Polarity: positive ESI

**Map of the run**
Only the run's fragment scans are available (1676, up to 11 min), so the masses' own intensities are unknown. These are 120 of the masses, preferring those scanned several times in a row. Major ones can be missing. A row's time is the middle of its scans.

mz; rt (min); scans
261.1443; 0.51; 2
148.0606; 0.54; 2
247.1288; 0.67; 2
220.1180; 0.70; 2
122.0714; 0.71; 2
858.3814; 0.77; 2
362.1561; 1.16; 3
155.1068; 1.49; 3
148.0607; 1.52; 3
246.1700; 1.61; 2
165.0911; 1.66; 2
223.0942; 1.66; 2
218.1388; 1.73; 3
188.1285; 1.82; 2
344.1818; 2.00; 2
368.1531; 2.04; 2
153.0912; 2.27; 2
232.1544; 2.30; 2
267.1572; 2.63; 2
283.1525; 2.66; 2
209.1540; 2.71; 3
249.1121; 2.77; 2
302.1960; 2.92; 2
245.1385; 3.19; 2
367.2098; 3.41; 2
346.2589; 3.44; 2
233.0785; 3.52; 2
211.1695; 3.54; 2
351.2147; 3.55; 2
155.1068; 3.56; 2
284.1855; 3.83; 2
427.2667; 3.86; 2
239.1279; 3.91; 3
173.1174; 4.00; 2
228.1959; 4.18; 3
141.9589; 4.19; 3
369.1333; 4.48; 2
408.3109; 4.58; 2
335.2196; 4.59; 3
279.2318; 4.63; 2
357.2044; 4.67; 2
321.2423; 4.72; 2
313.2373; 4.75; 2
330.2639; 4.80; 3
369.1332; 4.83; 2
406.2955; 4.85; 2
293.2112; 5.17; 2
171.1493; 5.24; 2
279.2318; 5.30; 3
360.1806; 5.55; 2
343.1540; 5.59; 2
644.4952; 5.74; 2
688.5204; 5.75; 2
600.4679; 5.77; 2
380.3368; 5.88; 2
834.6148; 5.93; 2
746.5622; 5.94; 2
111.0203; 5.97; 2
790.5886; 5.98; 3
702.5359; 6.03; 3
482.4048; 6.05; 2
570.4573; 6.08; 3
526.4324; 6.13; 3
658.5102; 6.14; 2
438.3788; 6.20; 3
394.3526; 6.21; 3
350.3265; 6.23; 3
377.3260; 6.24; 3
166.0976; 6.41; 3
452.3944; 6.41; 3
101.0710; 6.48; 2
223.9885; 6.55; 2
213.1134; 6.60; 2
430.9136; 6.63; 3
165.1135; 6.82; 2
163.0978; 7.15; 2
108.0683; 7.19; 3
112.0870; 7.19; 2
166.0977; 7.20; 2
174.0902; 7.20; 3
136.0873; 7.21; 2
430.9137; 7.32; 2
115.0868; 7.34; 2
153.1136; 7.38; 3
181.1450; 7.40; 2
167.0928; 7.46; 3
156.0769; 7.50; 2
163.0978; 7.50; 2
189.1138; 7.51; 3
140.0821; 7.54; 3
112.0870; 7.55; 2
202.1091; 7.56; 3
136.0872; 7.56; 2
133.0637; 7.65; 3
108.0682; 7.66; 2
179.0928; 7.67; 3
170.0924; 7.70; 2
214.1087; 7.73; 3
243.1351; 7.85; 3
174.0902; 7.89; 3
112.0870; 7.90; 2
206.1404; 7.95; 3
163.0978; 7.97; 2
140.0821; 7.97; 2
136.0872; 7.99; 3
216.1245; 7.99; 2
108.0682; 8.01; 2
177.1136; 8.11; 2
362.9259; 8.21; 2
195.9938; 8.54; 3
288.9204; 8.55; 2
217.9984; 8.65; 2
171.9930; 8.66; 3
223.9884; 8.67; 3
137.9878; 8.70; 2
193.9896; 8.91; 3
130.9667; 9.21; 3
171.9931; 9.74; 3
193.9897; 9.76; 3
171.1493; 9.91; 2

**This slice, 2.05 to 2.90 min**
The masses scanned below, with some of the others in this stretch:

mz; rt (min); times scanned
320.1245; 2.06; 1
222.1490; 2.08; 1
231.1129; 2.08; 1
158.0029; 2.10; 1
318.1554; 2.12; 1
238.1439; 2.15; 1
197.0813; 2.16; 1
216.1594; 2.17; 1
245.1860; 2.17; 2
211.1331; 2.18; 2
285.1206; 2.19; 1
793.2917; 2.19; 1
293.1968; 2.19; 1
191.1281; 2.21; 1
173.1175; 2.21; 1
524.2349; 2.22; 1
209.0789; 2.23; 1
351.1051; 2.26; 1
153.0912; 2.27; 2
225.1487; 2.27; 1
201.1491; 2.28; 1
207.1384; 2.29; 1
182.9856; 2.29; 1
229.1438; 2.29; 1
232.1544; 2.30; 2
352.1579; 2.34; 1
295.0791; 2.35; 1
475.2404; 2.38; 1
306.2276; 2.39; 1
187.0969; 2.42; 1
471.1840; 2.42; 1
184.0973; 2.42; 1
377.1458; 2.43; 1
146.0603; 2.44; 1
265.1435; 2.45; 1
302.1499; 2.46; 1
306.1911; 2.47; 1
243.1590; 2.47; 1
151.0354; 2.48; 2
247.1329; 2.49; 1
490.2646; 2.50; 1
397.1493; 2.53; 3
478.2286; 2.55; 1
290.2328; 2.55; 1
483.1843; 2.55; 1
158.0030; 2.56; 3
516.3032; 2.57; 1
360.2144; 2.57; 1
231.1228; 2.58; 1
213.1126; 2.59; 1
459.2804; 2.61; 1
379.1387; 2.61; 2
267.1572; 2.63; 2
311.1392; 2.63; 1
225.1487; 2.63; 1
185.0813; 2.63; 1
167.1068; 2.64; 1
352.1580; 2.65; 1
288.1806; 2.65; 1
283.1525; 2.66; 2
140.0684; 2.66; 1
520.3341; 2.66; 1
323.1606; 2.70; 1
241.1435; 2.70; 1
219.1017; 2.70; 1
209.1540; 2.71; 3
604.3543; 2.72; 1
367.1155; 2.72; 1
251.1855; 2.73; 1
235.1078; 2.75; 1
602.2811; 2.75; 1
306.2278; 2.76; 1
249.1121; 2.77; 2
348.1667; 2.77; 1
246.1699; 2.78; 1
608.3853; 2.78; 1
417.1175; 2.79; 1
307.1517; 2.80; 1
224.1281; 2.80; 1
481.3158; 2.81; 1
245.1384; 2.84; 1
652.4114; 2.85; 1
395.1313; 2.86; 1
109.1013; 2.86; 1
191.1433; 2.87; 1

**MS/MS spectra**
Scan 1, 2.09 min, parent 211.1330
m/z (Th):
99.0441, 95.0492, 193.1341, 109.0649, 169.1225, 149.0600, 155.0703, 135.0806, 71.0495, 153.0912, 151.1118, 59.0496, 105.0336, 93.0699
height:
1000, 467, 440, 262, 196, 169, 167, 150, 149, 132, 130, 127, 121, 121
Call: Likely formula C12H18O3 ([M+H]+, ion C12H19O3+).
Peak formulas, by exact mass: 169.1225 C10H17O2+ loss of C2H2O; 155.0703 C8H11O3+ loss of C4H8; 153.0912 C9H13O2+ loss of C3H6O; 151.1118 C10H15O+ loss of C2H4O2; 149.0600 C9H9O2+; 135.0806 C9H11O+ loss of C3H8O2; 109.0649 C7H9O+ loss of C5H10O2; 105.0336 C7H5O+; 99.0441 C5H7O2+ loss of C7H12O; 95.0492 C6H7O+ loss of C6H12O2; 93.0699 C7H9+ loss of C5H10O3; 71.0495 C4H7O+ loss of C8H12O2; 59.0496 C3H7O+ loss of C9H12O2

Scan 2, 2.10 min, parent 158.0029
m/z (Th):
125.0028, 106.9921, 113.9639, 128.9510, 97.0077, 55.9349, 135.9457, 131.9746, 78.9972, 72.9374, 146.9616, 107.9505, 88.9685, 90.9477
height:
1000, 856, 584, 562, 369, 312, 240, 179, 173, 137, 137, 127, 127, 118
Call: Reads as iron adduct ion (FeC5H10O2+). This scan alone may not settle the call.

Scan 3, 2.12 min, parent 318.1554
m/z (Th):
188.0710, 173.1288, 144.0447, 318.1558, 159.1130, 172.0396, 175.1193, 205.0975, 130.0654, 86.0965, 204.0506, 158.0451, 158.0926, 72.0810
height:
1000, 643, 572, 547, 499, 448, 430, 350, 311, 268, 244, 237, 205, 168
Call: Best ion formula, uncertain: C14H24NO7+. This scan alone may not settle the call.
Peak formulas, by exact mass: 318.1558 C14H24NO7+ (precursor); 204.0506 C7H10NO6+ loss of C7H14O; 188.0710 C11H10NO2+; 172.0396 C10H6NO2+; 158.0451 C6H8NO4+ loss of C8H16O3; 144.0447 C9H6NO+; 130.0654 C9H8N+; 86.0965 C5H12N+; 72.0810 C4H10N+

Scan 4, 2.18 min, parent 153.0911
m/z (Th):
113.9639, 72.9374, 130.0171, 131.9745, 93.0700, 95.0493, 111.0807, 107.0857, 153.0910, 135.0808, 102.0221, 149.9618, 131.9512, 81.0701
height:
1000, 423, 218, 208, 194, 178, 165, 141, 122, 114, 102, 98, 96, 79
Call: Likely formula C9H12O2 ([M+H]+, ion C9H13O2+). Some main peaks are unassigned, so the spectrum may be mixed.

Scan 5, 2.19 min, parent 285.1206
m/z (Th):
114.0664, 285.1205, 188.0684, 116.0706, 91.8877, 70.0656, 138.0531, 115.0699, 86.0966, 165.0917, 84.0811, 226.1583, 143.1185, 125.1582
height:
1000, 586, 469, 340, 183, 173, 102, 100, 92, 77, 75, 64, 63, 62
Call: Best ion formula, uncertain: C14H18N2NaO3+. This scan alone may not settle the call.

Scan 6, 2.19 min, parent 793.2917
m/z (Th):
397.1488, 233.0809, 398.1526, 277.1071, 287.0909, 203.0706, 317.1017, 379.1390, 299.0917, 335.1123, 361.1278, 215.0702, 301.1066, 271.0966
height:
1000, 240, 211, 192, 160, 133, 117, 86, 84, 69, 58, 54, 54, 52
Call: Best ion formula, uncertain: C38H49O18+.
Peak formulas, by exact mass: 397.1488 C19H25O9+; 379.1390 C19H23O8+; 361.1278 C19H21O7+; 335.1123 C17H19O7+; 317.1017 C17H17O6+; 301.1066 C17H17O5+; 299.0917 C17H15O5+; 287.0909 C16H15O5+; 277.1071 C15H17O5+; 271.0966 C16H15O4+; 233.0809 C13H13O4+; 215.0702 C13H11O3+; 203.0706 C12H11O3+

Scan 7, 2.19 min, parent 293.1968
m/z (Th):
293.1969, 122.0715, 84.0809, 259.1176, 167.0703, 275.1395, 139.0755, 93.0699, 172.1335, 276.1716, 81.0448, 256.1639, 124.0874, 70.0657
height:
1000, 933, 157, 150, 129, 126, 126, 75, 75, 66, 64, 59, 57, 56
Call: Best ion formula, uncertain: C15H25N4O2+.
Peak formulas, by exact mass: 293.1969 C15H25N4O2+ (precursor); 276.1716 C15H22N3O2+ loss of NH3; 172.1335 C9H18NO2+ loss of C6H7N3; 139.0755 C8H11O2+ loss of C7H14N4; 124.0874 C6H10N3+ loss of C9H15NO2; 122.0715 C6H8N3+ loss of C9H17NO2; 93.0699 C7H9+; 84.0809 C5H10N+; 81.0448 C4H5N2+; 70.0657 C4H8N+

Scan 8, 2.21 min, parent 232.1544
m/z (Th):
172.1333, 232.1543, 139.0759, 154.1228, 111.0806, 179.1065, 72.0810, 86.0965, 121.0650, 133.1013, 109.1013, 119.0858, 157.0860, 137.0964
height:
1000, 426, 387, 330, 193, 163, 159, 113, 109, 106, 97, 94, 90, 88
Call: Composition C11H22NO4+; not identified further. This scan alone may not settle the call.
Peak formulas, by exact mass: 232.1543 C11H22NO4+ (precursor); 179.1065 C11H15O2+ loss of 2 H2O + NH3; 172.1333 C9H18NO2+ loss of C2H4O2; 157.0860 C8H13O3+ loss of C3H9NO; 154.1228 C9H16NO+ loss of C2H6O3; 139.0759 C8H11O2+; 137.0964 C9H13O+; 133.1013 C10H13+; 121.0650 C8H9O+; 119.0858 C9H11+; 111.0806 C7H11O+ loss of C4H11NO3; 109.1013 C8H13+ loss of C3H9NO4; 86.0965 C5H12N+ loss of C6H10O4; 72.0810 C4H10N+ loss of C7H12O4

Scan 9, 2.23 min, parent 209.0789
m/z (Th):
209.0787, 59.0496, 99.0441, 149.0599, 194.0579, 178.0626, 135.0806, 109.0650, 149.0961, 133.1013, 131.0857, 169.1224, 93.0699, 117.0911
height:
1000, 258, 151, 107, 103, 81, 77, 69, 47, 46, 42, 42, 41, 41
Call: Low-mass fragments fit 117.0911 C6H13O2+, 109.0650 C7H9O+, 99.0441 C5H7O2+, 93.0699 C7H9+, 59.0496 C3H7O+.

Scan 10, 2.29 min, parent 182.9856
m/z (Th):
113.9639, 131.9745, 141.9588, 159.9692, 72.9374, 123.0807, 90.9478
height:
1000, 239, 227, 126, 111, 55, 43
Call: Reads as inorganic or metal-containing ion.

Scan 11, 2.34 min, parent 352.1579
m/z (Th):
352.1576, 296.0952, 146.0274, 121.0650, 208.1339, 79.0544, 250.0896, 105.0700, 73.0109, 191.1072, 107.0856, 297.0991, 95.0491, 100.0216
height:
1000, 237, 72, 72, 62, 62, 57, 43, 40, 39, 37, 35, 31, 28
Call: Best ion formula, uncertain: C18H26NO4S+.
Peak formulas, by exact mass: 352.1576 C18H26NO4S+ (precursor); 296.0952 C14H18NO4S+ loss of C4H8; 250.0896 C13H16NO2S+ loss of C5H10O2; 208.1339 C12H18NO2+ loss of C6H8O2S; 191.1072 C12H15O2+ loss of C6H11NO2S; 146.0274 C5H8NO2S+; 121.0650 C8H9O+; 107.0856 C8H11+; 105.0700 C8H9+; 100.0216 C4H6NS+; 95.0491 C6H7O+; 79.0544 C6H7+; 73.0109 C3H5S+
Candidates for C18H25NO4S [M+H]+, with the chance of each: 10% Estradiol sulfamate, CC12CCC3c4ccc(OS(N)(=O)=O)cc4CCC3C1CCC2O; 90% not listed

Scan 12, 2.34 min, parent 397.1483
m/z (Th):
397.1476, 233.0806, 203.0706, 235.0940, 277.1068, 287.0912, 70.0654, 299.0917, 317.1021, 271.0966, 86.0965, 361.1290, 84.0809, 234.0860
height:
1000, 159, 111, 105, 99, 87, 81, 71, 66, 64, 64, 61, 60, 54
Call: Low-mass fragments fit 86.0965 C5H12N+, 84.0809 C5H10N+, 70.0654 C4H8N+. Often a marker: 86.0965 (leucine or isoleucine immonium), 84.0809 (lysine or pipecolate immonium), 70.0654 (proline immonium); isomers are possible. Tentative formulas, best first: C18H22N4NaO5+, score 0.08.

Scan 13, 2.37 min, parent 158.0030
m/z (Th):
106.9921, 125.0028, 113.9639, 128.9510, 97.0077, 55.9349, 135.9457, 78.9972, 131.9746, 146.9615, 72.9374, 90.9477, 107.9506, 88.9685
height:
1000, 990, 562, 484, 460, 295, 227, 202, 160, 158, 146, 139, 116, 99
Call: Reads as iron adduct ion (FeC5H10O2+). This scan alone may not settle the call.

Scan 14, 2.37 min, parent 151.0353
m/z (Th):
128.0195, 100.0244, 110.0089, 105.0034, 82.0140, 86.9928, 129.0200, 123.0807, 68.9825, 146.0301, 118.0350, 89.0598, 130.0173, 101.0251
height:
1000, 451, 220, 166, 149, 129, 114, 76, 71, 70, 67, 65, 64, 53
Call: Reads as magnesium adduct ion (MgC5H7N2O2+).

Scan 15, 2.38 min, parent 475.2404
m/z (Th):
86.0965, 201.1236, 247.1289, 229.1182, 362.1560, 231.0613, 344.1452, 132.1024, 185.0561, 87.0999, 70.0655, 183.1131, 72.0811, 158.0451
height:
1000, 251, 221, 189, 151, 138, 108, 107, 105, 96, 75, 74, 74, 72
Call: Likely formula C20H34N4O9 ([M+H]+, ion C20H35N4O9+).
Peak formulas, by exact mass: 362.1560 C14H24N3O8+ loss of C6H11NO; 344.1452 C14H22N3O7+ loss of C6H13NO2; 247.1289 C10H19N2O5+; 231.0613 C8H11N2O6+; 229.1182 C10H17N2O4+; 201.1236 C9H17N2O3+; 185.0561 C7H9N2O4+; 183.1131 C9H15N2O2+; 158.0451 C6H8NO4+; 132.1024 C6H14NO2+; 86.0965 C5H12N+; 72.0811 C4H10N+; 70.0655 C4H8N+

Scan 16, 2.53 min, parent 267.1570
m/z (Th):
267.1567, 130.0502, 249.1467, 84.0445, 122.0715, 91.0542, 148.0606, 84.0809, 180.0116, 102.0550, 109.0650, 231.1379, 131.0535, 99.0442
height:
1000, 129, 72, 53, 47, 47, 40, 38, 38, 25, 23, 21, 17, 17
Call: Losses from the precursor: H2O to 249.1467. Low-mass fragments fit 148.0606 C5H10NO4+, 122.0715 C6H8N3+, 102.0550 C4H8NO2+, 99.0442 C5H7O2+, 84.0809 C5H10N+. Often a marker: 84.0809 (lysine or pipecolate immonium); isomers are possible.

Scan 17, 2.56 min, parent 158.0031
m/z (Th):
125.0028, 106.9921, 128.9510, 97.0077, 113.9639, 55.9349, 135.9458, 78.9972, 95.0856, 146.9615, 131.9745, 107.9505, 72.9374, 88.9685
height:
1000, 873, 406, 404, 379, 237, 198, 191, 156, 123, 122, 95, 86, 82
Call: Reads as iron adduct ion (FeC5H10O2+). This scan alone may not settle the call.

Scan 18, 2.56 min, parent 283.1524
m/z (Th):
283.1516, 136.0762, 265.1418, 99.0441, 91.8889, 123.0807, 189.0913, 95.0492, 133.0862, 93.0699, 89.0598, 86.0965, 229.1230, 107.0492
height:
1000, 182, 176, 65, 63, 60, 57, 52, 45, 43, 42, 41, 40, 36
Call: Losses from the precursor: H2O to 265.1418. Low-mass fragments fit 136.0762 C8H10NO+, 133.0862 C6H13O3+, 123.0807 C8H11O+, 107.0492 C7H7O+, 99.0441 C5H7O2+, 95.0492 C6H7O+, 93.0699 C7H9+, 89.0598 C4H9O2+, 86.0965 C5H12N+. Often a marker: 136.0762 (tyrosine immonium), 133.0862 (polyethylene glycol unit), 89.0598 (polyethylene glycol unit); isomers are possible.

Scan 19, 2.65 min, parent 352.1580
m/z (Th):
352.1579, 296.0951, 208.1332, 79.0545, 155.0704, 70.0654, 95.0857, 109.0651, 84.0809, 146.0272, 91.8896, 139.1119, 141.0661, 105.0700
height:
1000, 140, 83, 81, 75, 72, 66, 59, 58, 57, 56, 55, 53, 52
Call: Losses from the precursor: C4H8 to 296.0951. Tentative formulas, best first: C18H26NO4S+, score 0.58. If right, neutral C18H25NO4S, [M+H]+. Assuming C18H26NO4S+: peaks explained: 296.0951 C14H18NO4S+, 208.1332 C12H18NO2+, 155.0704 C8H11O3+, 146.0272 C5H8NO2S+, 139.1119 C9H15O+, 109.0651 C7H9O+, 105.0700 C8H9+, 95.0857 C7H11+, 84.0809 C5H10N+, 79.0545 C6H7+, 70.0654 C4H8N+.

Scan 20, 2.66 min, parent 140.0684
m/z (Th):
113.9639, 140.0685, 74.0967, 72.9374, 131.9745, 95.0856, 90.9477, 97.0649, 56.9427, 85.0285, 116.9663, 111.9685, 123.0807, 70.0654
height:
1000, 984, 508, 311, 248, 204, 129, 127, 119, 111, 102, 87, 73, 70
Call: Best ion formula, uncertain: C5H11NNaO2+. The call may need more than this one scan. Some main peaks are unassigned, so the spectrum may be mixed.

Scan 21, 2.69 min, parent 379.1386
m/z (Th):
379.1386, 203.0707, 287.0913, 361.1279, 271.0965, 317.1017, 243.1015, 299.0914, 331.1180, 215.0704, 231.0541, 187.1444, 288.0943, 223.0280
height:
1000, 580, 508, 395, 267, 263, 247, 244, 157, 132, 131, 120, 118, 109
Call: Precursor ion composition C19H23O8+; no structure assigned.
Peak formulas, by exact mass: 379.1386 C19H23O8+ (precursor); 361.1279 C19H21O7+ loss of H2O; 331.1180 C18H19O6+ loss of CH4O2; 317.1017 C17H17O6+ loss of C2H6O2; 299.0914 C17H15O5+; 287.0913 C16H15O5+ loss of C3H8O3; 271.0965 C16H15O4+ loss of C3H8O4; 243.1015 C15H15O3+ loss of C4H8O5; 215.0704 C13H11O3+ loss of C6H12O5; 203.0707 C12H11O3+ loss of C7H12O5

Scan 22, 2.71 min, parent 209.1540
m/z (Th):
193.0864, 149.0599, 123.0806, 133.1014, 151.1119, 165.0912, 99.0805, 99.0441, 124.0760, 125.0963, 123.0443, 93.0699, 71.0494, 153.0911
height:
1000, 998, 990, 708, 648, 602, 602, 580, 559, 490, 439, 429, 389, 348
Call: Best ion formula, uncertain: C13H21O2+.
Peak formulas, by exact mass: 165.0912 C10H13O2+ loss of C3H8; 153.0911 C9H13O2+ loss of C4H8; 151.1119 C10H15O+ loss of C3H6O; 133.1014 C10H13+ loss of C3H8O2; 125.0963 C8H13O+ loss of C5H8O; 123.0806 C8H11O+ loss of C5H10O; 123.0443 C7H7O2+ loss of C6H14; 99.0805 C6H11O+ loss of C7H10O; 99.0441 C5H7O2+ loss of C8H14; 93.0699 C7H9+ loss of C6H12O2; 71.0494 C4H7O+ loss of C9H14O
Candidates for C13H20O2 [M+H]+, with the chance of each: 25% CC(=O)C=CC12OC1(C)CCCC2(C)C; 4% CC1CC=C2C(C)(C)CC(=O)CC2(C)O1; 71% not listed

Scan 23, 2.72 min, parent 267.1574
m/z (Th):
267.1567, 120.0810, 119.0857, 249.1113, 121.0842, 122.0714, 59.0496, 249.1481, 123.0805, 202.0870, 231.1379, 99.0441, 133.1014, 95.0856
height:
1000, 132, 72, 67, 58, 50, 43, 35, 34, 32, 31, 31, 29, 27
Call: Losses from the precursor: H2O to 249.1481. Low-mass fragments fit 133.1014 C10H13+, 123.0805 C8H11O+, 122.0714 C6H8N3+, 120.0810 C8H10N+, 119.0857 C9H11+, 99.0441 C5H7O2+, 95.0856 C7H11+, 59.0496 C3H7O+. Often a marker: 120.0810 (phenylalanine immonium); isomers are possible.

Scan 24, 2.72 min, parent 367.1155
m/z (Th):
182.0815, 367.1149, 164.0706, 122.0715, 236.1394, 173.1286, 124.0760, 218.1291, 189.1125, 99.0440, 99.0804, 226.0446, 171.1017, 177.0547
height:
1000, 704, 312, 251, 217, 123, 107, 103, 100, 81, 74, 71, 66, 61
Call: Composition C19H20NaO6+; not identified further. This ion alone may not settle the call.

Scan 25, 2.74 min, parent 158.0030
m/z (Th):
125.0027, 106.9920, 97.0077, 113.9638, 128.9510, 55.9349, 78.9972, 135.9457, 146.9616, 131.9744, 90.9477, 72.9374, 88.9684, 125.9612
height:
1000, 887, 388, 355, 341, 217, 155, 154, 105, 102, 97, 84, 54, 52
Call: Reads as iron adduct ion (FeC5H10O2+). This scan alone may not settle the call.

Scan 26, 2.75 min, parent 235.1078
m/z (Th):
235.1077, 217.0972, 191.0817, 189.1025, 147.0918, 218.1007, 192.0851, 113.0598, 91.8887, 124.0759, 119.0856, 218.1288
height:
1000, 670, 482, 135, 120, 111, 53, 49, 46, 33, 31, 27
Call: Tentatively 4-(2-hydroxyethyl)-6,7-dimethyl-1H-quinoxaline-2,3-dione, Cc1cc2[nH]c(=O)c(=O)n(CCO)c2cc1C (C12H14N2O3, [M+H]+).
Peak formulas, by exact mass: 235.1077 C12H15N2O3+ (precursor); 217.0972 C12H13N2O2+ loss of H2O; 191.0817 C10H11N2O2+ loss of C2H4O; 189.1025 C11H13N2O+ loss of CH2O2; 147.0918 C9H11N2+ loss of C3H4O3; 124.0759 C7H10NO+ loss of C5H5NO2; 119.0856 C9H11+ loss of C3H4N2O3; 113.0598 C6H9O2+ loss of C6H6N2O
Candidates for C12H14N2O3 [M+H]+, with the chance of each: 53% 4-(2-hydroxyethyl)-6,7-dimethyl-1H-quinoxaline-2,3-dione, Cc1cc2[nH]c(=O)c(=O)n(CCO)c2cc1C; 47% not listed

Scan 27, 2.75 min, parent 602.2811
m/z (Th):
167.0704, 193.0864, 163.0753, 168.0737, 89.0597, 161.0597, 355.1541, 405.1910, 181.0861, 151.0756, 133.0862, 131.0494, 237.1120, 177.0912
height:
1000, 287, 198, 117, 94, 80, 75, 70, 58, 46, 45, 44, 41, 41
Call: Tentatively COc1cc(CC(CO)C(COC2OC(CO)C(O)C(O)C2O)Cc2cc(OC)c(O)c(OC)c2)cc(OC)c1O or a related isomer (C28H40O13, [M+NH4]+). Class: Lignan glycosides.
Peak formulas, by exact mass: 405.1910 C22H29O7+ loss of C6H15NO6; 237.1120 C13H17O4+; 193.0864 C11H13O3+; 181.0861 C10H13O3+; 177.0912 C11H13O2+; 167.0704 C9H11O3+; 163.0753 C10H11O2+; 161.0597 C10H9O2+; 151.0756 C9H11O2+; 133.0862 C6H13O3+; 131.0494 C9H7O+; 89.0597 C4H9O2+
Candidates for C28H40O13 [M+NH4]+, with the chance of each: 23% COc1cc(CC(CO)C(COC2OC(CO)C(O)C(O)C2O)Cc2cc(OC)c(O)c(OC)c2)cc(OC)c1O; 4% COCC(Cc1cc(OC)c(O)c(OC)c1)C(COC1OC(CO)C(O)C(O)C1O)Cc1cc(O)c(O)c(OC)c1; 3% COc1cc(CC(CO)C(CO)Cc2cc(OC)c(OC3OC(CO)C(O)C(O)C3O)c(OC)c2)cc(OC)c1O; 70% not listed

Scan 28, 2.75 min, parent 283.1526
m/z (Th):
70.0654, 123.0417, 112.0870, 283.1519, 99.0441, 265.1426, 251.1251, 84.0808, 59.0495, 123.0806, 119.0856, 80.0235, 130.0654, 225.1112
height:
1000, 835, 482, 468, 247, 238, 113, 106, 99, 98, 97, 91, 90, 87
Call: Losses from the precursor: H2O to 265.1426. Low-mass fragments fit 130.0654 C9H8N+, 123.0806 C8H11O+, 119.0856 C9H11+, 112.0870 C5H10N3+, 99.0441 C5H7O2+, 84.0808 C5H10N+, 70.0654 C4H8N+, 59.0495 C3H7O+. Often a marker: 70.0654 (proline immonium); isomers are possible.

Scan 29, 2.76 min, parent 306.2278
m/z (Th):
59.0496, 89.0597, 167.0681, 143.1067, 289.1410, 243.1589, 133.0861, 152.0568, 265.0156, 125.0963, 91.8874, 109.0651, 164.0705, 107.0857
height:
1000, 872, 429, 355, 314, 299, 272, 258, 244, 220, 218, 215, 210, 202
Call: Best ion formula, uncertain: C15H32NO5+.
Peak formulas, by exact mass: 243.1589 C13H23O4+; 143.1067 C8H15O2+ loss of C7H17NO3; 133.0861 C6H13O3+ loss of C9H19NO2; 125.0963 C8H13O+; 109.0651 C7H9O+; 107.0857 C8H11+; 89.0597 C4H9O2+; 59.0496 C3H7O+

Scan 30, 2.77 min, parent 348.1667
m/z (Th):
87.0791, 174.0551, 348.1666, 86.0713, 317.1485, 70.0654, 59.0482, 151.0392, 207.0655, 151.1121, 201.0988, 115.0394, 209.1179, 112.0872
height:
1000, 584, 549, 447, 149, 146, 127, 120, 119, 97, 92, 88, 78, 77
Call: Tentative formulas, best first: C16H22N5O4+, score 0.89. If right, neutral C16H21N5O4, [M+H]+. Assuming C16H22N5O4+: fragment formulas: 209.1179 C12H17O3+, 207.0655 C11H11O4+, 201.0988 C7H13N4O3+, 174.0551 C10H8NO2+, 151.1121 C10H15O+, 151.0392 C8H7O3+, 115.0394 C5H7O3+, 112.0872 C5H10N3+, 86.0713 C3H8N3+, 70.0654 C4H8N+.

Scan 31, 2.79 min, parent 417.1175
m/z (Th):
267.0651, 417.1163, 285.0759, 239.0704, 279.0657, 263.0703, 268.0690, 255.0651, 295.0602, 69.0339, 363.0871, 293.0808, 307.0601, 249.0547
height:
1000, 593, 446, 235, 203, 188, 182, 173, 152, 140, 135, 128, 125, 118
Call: Ion C21H21O9+; neutral C21H20O9, RDBE 12; structure open.
Peak formulas, by exact mass: 417.1163 C21H21O9+ (precursor); 363.0871 C21H15O6+ loss of 3 H2O; 307.0601 C18H11O5+; 295.0602 C17H11O5+ loss of C4H10O4; 293.0808 C18H13O4+ loss of C3H8O5; 285.0759 C16H13O5+ loss of C5H8O4; 279.0657 C17H11O4+ loss of C4H10O5; 267.0651 C16H11O4+ loss of C5H10O5; 263.0703 C17H11O3+ loss of C4H10O6; 255.0651 C15H11O4+ loss of C6H10O5; 249.0547 C16H9O3+ loss of C5H12O6; 239.0704 C15H11O3+ loss of C6H10O6; 69.0339 C4H5O+

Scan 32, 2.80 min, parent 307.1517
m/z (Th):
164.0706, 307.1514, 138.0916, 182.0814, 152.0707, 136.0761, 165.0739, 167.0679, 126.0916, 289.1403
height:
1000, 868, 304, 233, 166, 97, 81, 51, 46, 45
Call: Composition C15H24NaO5+; not identified further. This ion alone may not settle the call. Some main peaks are unassigned, so the spectrum may be mixed.

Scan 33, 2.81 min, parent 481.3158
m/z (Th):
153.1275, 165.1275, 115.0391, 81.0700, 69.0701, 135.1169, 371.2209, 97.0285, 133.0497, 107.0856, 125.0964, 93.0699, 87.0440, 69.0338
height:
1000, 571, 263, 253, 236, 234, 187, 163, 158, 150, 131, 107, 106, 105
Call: Composition C27H45O7+; not identified further.
Peak formulas, by exact mass: 165.1275 C11H17O+; 153.1275 C10H17O+; 135.1169 C10H15+; 133.0497 C5H9O4+; 125.0964 C8H13O+; 115.0391 C5H7O3+; 107.0856 C8H11+; 97.0285 C5H5O2+; 93.0699 C7H9+; 87.0440 C4H7O2+; 81.0700 C6H9+; 69.0701 C5H9+; 69.0338 C4H5O+

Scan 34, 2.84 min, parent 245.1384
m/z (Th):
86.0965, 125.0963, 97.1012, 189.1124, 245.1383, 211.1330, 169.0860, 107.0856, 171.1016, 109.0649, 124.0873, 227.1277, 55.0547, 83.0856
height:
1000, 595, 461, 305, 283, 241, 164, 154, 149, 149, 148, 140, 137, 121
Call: Losses from the precursor: H2O to 227.1277, C6H10O5 to 83.0856. Low-mass fragments fit 171.1016 C9H15O3+, 125.0963 C8H13O+, 124.0873 C6H10N3+, 109.0649 C7H9O+, 107.0856 C8H11+, 97.1012 C7H13+, 86.0965 C5H12N+, 83.0856 C6H11+, 55.0547 C4H7+. Often a marker: 86.0965 (leucine or isoleucine immonium); isomers are possible.

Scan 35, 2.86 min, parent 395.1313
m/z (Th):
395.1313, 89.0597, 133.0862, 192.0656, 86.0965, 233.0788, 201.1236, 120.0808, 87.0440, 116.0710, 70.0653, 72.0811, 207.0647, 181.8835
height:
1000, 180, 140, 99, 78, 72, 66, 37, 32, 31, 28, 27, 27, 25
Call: Losses from the precursor: C6H10O5 to 233.0788. Low-mass fragments fit 133.0862 C6H13O3+, 120.0808 C8H10N+, 116.0710 C5H10NO2+, 89.0597 C4H9O2+, 87.0440 C4H7O2+, 86.0965 C5H12N+, 72.0811 C4H10N+, 70.0653 C4H8N+. Often a marker: 133.0862 (polyethylene glycol unit), 120.0808 (phenylalanine immonium), 89.0597 (polyethylene glycol unit); isomers are possible.

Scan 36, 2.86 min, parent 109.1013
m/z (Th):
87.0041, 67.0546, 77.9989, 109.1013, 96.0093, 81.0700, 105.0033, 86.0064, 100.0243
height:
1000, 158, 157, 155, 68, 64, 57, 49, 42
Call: Composition C8H13+; not identified further. This scan alone may not settle the call. Some main peaks are unassigned, so the spectrum may be mixed.

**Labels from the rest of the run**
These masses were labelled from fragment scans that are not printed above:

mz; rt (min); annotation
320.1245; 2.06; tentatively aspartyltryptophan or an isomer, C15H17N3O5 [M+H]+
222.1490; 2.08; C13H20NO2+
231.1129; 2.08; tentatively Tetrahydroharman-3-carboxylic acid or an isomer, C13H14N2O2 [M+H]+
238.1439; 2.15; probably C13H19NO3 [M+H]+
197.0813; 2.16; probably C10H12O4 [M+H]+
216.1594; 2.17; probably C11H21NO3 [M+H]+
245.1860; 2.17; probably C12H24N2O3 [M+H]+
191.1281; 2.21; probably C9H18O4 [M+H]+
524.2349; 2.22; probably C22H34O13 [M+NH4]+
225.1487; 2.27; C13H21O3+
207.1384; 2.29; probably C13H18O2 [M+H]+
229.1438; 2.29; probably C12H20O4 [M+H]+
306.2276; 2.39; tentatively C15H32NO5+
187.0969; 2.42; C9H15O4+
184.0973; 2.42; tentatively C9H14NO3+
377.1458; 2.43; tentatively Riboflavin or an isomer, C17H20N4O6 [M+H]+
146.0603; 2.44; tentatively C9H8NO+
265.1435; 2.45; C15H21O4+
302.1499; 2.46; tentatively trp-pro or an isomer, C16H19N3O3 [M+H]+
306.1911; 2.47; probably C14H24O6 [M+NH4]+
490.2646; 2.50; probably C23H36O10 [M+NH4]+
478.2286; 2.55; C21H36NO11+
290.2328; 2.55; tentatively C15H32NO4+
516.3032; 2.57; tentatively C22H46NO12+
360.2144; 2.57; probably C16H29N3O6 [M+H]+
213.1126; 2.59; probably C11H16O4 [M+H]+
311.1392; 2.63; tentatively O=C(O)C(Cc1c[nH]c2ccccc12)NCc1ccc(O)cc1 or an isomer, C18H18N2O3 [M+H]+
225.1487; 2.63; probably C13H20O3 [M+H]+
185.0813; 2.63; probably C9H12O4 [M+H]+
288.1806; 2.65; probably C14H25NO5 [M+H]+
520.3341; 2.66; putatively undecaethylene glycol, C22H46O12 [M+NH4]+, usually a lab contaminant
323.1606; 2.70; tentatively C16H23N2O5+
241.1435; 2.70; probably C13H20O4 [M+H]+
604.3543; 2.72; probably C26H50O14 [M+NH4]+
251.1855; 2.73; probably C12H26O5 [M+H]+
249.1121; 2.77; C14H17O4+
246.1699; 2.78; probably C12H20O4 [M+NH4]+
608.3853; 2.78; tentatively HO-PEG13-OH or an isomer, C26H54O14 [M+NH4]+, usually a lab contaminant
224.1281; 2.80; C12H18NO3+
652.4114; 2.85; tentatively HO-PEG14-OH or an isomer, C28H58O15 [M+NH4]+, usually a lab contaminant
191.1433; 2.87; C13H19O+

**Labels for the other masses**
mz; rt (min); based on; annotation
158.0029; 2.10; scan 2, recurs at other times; probably an iron adduct ion (perhaps background, or a peak's tail)
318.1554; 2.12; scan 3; tentatively C14H24NO7+
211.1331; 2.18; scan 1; probably C12H18O3 [M+H]+
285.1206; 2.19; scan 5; tentatively C14H18N2NaO3+
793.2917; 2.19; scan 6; tentatively C38H49O18+
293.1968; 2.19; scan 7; tentatively C15H25N4O2+
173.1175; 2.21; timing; probably [M+H-H2O]+ of the molecule that gives 191.1281 (C9H18O4)
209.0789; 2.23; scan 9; unknown
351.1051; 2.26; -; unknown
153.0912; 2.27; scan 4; probably C9H12O2 [M+H]+ (the spectrum may be mixed)
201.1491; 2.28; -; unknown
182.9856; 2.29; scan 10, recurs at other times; probably an inorganic or metal-containing ion (perhaps background, or a peak's tail)
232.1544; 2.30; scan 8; probably C11H22NO4+
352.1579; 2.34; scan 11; tentatively C18H26NO4S+
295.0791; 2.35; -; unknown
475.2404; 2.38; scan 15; probably C20H34N4O9 [M+H]+
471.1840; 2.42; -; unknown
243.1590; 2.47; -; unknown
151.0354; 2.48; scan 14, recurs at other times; probably a magnesium adduct ion (perhaps background, or a peak's tail)
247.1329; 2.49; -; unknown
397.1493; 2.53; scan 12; unknown
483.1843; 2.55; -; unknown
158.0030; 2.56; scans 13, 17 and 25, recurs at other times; probably an iron adduct ion (perhaps background, or a peak's tail)
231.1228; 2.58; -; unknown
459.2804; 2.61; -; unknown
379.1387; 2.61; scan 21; C19H23O8+
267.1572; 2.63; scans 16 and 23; unknown
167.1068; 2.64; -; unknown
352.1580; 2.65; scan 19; unknown
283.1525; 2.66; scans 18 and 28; unknown
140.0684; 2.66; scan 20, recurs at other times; tentatively C5H11NNaO2+ (the spectrum may be mixed) (perhaps background, or a peak's tail)
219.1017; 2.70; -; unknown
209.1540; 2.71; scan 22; tentatively C13H21O2+
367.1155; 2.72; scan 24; probably C19H20NaO6+
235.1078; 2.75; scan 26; tentatively 4-(2-hydroxyethyl)-6,7-dimethyl-1H-quinoxaline-2,3-dione, C12H14N2O3 [M+H]+
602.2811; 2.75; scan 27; tentatively COc1cc(CC(CO)C(COC2OC(CO)C(O)C(O)C2O)Cc2cc(OC)c(O)c(OC)c2)cc(OC)c1O or an isomer, C28H40O13 [M+NH4]+
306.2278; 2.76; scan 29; tentatively C15H32NO5+
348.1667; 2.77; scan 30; unknown
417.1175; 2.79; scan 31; C21H21O9+
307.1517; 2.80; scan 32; probably C15H24NaO5+ (the spectrum may be mixed)
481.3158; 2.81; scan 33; C27H45O7+
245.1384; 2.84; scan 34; unknown
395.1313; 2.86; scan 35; unknown
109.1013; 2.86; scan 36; probably C8H13+ (the spectrum may be mixed)

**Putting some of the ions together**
- At 2.21 min, 2 masses probably come from one molecule, C9H18O4: 191.1281 [M+H]+ and 173.1175 [M+H-H2O]+.